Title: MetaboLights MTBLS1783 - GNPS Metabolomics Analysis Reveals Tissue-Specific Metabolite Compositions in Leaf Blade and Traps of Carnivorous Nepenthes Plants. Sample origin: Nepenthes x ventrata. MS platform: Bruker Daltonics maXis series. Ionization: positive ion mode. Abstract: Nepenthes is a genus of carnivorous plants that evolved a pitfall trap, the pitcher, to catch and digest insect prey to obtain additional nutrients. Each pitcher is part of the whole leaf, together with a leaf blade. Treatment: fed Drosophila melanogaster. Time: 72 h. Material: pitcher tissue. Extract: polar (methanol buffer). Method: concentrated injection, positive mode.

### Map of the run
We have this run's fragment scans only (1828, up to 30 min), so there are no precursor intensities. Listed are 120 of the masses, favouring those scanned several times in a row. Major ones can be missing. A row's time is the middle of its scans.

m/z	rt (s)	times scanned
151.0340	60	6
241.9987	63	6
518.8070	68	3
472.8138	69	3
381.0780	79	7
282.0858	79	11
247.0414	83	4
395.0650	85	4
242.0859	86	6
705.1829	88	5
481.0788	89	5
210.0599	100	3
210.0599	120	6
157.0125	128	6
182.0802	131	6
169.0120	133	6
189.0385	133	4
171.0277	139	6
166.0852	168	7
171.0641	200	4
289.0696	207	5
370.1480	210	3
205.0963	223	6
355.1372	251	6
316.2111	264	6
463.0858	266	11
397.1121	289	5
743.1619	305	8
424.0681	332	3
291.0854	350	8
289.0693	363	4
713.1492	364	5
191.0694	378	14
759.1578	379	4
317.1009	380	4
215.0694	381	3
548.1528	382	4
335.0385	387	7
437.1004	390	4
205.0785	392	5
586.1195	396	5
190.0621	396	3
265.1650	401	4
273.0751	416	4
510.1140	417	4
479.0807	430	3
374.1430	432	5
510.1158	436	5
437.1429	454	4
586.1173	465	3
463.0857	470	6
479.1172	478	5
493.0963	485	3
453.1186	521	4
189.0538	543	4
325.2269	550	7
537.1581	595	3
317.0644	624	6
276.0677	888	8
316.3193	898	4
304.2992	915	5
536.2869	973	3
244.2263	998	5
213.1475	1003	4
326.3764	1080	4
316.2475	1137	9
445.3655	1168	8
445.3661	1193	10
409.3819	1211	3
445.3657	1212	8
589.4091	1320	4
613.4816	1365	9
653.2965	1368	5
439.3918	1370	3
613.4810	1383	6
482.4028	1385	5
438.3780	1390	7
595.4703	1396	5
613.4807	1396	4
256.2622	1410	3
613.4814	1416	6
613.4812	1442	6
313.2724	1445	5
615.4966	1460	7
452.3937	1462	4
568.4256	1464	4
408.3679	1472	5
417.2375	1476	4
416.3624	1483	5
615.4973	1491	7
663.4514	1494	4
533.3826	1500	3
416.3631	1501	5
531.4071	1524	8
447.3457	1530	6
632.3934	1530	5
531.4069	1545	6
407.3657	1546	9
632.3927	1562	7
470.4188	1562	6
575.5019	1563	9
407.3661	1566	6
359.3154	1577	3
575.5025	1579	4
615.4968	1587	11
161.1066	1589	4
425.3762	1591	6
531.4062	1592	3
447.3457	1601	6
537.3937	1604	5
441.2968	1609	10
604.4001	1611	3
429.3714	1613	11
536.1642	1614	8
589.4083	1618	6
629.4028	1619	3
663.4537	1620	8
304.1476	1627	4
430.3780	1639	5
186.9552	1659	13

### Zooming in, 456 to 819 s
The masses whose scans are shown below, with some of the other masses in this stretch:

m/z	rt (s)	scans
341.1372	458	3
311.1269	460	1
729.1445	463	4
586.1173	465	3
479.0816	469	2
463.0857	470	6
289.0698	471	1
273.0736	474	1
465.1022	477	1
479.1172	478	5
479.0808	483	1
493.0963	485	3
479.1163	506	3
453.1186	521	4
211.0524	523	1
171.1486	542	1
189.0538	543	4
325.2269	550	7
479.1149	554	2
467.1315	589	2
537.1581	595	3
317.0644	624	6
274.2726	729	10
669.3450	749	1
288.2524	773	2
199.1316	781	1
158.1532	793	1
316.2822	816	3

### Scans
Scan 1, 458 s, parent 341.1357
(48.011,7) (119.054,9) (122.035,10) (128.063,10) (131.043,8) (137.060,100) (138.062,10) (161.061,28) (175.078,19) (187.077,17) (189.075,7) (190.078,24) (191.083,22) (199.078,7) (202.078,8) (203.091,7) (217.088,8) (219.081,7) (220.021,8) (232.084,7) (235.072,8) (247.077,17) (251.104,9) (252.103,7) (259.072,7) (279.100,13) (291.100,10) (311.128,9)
Tentative composition C20H21O5+.
Structure candidates for C20H22O6 [M+H-H2O]+, most likely first:
Deoxypumilin, C=C1C(=O)OC2C3C(C)=CC(=O)C3=C(C)C(OC(=O)C(C)=CC)C(O)C12, p=0.10
not listed, p=0.90

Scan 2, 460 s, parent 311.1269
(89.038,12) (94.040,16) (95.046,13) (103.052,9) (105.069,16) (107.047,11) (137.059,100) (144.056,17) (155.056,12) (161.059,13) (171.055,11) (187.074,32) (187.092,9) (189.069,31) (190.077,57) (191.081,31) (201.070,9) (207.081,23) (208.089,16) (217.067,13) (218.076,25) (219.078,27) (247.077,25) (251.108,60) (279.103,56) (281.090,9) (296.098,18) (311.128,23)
Likely formula C19H18O4 ([M+H]+, ion C19H19O4+). This scan alone may not settle the call.
Structure candidates for C19H18O4 [M+H]+, most likely first:
dimethyl 3,3-diphenylcyclopropane-1,2-dicarboxylate, COC(=O)C1C(C(=O)OC)C1(c1ccccc1)c1ccccc1, p=0.11
COc1ccc(C=C2C(=O)CCc3c(OC)cccc32)cc1O, p=0.04
COc1ccc2c(c1)CCC(=Cc1ccc(O)c(OC)c1)C2=O, p=0.03
not listed, p=0.82

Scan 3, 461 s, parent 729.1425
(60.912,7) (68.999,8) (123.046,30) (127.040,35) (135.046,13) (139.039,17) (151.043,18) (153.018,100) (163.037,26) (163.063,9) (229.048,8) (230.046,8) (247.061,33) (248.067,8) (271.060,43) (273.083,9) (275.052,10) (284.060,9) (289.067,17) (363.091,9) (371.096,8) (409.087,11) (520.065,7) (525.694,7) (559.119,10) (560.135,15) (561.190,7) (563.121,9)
Tentative composition C37H29O16+.

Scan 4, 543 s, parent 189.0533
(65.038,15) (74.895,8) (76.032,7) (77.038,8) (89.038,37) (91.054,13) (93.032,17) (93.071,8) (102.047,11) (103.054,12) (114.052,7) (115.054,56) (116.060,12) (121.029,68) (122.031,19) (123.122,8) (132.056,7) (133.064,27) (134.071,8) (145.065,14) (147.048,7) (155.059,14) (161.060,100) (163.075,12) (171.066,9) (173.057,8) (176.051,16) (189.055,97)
Ion formula C11H9O3+; adduct and structure open.

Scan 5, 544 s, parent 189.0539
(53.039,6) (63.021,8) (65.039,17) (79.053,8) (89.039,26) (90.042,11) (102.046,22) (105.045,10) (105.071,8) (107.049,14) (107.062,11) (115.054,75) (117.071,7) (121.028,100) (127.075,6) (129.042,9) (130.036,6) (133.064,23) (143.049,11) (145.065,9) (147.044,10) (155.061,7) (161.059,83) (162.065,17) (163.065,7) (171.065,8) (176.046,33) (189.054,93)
Ion formula C11H9O3+; adduct and structure open.

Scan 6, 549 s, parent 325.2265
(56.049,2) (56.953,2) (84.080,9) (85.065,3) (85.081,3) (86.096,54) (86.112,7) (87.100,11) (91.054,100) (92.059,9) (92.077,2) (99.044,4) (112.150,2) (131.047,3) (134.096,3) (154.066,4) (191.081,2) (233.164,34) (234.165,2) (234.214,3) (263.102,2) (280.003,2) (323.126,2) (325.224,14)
Tentative: Denatonium (C21H29N2O, [M]+), CC[N+](CC)(CC(=O)Nc1c(C)cccc1C)Cc1ccccc1, or a close isomer. (Organic acids and derivatives > Carboxylic acids and derivatives)

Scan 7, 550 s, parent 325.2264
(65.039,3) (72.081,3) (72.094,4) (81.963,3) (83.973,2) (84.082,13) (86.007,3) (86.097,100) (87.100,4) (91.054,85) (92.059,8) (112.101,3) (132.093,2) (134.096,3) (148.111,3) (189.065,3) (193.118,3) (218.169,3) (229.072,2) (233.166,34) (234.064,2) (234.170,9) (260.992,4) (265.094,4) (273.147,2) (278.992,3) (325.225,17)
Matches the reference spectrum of Denatonium. Formula C21H29N2O, ion [M]+, structure CC[N+](CC)(CC(=O)Nc1c(C)cccc1C)Cc1ccccc1.

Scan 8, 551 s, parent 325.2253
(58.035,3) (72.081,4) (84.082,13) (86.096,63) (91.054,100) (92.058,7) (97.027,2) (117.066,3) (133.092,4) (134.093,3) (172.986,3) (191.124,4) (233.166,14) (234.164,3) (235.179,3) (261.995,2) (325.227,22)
[M]+ of C21H29N2O: Denatonium, CC[N+](CC)(CC(=O)Nc1c(C)cccc1C)Cc1ccccc1, or an isomer much like it.
Structure candidates for C21H29N2O [M]+, most likely first:
Denatonium, CC[N+](CC)(CC(=O)Nc1c(C)cccc1C)Cc1ccccc1, p=0.44
not listed, p=0.56

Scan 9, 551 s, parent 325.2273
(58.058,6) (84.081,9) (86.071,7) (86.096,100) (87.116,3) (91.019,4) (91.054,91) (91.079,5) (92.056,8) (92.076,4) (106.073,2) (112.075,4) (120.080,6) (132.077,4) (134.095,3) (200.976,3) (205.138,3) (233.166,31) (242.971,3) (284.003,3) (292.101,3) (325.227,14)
Putatively Denatonium (C21H29N2O, [M]+): O=C(C[N+](CC)(CC)Cc1ccccc1)Nc1c(C)cccc1C. (Organic acids and derivatives > Carboxylic acids and derivatives)

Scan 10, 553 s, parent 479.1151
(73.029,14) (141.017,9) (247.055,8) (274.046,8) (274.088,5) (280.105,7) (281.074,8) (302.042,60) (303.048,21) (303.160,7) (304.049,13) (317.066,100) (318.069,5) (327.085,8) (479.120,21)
Ion formula C22H23O12+; adduct and structure open. Likely class: Flavonoids.

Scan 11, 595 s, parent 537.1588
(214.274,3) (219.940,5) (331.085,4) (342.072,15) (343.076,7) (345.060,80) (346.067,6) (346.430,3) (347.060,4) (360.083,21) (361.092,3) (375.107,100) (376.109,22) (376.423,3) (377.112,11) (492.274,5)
Likely formula C25H28O13 ([M+H]+, ion C25H29O13+).

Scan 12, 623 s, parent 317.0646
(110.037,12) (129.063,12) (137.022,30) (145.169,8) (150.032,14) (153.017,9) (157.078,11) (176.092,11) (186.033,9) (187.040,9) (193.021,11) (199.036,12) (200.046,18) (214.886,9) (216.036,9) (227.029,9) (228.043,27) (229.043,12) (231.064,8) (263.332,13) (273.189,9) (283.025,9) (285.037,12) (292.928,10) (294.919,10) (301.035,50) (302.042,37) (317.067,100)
Ion formula C16H13O7+; adduct and structure open. Likely class: Flavonoids.

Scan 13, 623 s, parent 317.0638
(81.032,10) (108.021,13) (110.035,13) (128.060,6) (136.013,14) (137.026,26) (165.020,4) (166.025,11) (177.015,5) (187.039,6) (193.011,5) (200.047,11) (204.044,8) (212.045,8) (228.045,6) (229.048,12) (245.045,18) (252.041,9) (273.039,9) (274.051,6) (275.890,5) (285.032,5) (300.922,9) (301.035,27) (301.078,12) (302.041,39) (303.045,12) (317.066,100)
Ion formula C16H13O7+; adduct and structure open.

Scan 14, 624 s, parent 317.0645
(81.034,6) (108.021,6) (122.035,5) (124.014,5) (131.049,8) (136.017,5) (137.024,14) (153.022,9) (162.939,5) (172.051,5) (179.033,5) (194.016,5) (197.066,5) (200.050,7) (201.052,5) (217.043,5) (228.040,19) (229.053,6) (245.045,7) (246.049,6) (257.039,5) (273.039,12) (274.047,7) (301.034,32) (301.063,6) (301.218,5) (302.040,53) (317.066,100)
Formula C16H12O7, ion [M+H]+. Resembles 3-O-methylquercetin (COc1c(-c2ccc(O)c(O)c2)oc2cc(O)cc(O)c2c1=O) but not peak for peak; possibly an isomer. The spectrum does not separate it from Azaleatin (COc1cc(O)cc2oc(-c3ccc(O)c(O)c3)c(O)c(=O)c12). Belongs to Flavonoids.

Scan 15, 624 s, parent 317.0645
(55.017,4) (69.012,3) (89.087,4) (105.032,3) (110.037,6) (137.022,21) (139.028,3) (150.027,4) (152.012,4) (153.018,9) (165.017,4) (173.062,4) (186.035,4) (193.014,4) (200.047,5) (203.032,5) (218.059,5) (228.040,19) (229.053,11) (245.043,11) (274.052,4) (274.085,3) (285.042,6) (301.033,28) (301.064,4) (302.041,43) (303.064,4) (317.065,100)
Level 3: C16H12O7 | [M+H]+ | 3-O-methylquercetin or isomer | COc1c(-c2ccc(O)c(O)c2)oc2cc(O)cc(O)c2c1=O The isomer Azaleatin (COc1cc(O)cc2oc(-c3ccc(O)c(O)c3)c(O)c(=O)c12) fits about as well. Belongs to Phenylpropanoids and polyketides > Flavonoids.

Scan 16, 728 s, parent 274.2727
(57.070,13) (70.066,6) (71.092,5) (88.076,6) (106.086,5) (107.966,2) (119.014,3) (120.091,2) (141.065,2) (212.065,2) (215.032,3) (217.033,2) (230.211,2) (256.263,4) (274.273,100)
Likely formula C16H35NO2 ([M+H]+, ion C16H36NO2+).
Structure candidates, most likely first:
Lauryldiethanolamine, CCCCCCCCCCCCN(CCO)CCO as [M+H]+, p=0.39
Palmitic acid, CCCCCCCCCCCCCCCC(=O)O as [M+NH4]+, p=0.05
not listed, p=0.56

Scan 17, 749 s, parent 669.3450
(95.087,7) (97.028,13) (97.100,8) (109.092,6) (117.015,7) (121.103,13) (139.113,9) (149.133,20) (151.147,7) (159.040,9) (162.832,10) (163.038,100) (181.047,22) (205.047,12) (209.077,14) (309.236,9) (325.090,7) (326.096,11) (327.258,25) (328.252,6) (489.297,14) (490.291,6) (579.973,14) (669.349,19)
Low-mass fragments fit 149.133 C11H17+, 139.113 C9H15O+, 97.100 C7H13+. No formula scored well. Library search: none.

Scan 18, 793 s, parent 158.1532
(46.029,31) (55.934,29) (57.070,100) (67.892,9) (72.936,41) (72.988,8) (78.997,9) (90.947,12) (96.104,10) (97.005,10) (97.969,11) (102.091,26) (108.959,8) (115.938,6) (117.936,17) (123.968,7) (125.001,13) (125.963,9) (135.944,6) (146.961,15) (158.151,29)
Neutral losses: C4H8 to 102.091. Likely formula C9H19NO ([M+H]+, ion C9H20NO+).

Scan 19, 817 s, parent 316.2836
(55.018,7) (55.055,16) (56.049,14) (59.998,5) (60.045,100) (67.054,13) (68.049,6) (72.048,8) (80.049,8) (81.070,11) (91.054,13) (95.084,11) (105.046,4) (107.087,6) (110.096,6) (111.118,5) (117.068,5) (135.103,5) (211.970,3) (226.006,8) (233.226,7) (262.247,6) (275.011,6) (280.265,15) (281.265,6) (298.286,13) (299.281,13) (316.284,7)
Likely formula C18H37NO3 ([M+H]+, ion C18H38NO3+).

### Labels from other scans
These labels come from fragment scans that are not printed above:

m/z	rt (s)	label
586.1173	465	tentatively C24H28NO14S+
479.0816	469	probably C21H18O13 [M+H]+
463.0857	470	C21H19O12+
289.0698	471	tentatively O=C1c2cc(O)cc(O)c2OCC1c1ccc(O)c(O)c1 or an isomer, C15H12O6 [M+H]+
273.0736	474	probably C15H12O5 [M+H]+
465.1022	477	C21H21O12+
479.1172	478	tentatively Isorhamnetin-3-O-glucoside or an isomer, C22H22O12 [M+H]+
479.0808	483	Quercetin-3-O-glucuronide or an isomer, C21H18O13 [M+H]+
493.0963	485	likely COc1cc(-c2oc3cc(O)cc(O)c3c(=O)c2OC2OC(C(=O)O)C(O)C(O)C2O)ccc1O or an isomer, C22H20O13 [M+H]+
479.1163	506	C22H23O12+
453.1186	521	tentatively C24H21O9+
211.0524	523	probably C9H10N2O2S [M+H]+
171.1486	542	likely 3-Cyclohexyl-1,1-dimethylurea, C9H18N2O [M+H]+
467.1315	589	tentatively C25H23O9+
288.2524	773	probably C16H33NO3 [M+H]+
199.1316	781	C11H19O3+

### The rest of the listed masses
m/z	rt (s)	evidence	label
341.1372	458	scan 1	tentatively C20H21O5+
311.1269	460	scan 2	probably C19H18O4 [M+H]+
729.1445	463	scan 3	tentatively C37H29O16+
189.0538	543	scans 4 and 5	C11H9O3+
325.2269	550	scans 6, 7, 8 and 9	putatively Denatonium, C21H29N2O [M]+, usually a lab contaminant
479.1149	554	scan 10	C22H23O12+
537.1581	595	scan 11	probably C25H28O13 [M+H]+
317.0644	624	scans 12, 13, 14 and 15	tentatively 3-O-methylquercetin or an isomer, C16H12O7 [M+H]+
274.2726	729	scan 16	probably C16H35NO2 [M+H]+
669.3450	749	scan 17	no label
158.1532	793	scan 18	probably C9H19NO [M+H]+
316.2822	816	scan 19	probably C18H37NO3 [M+H]+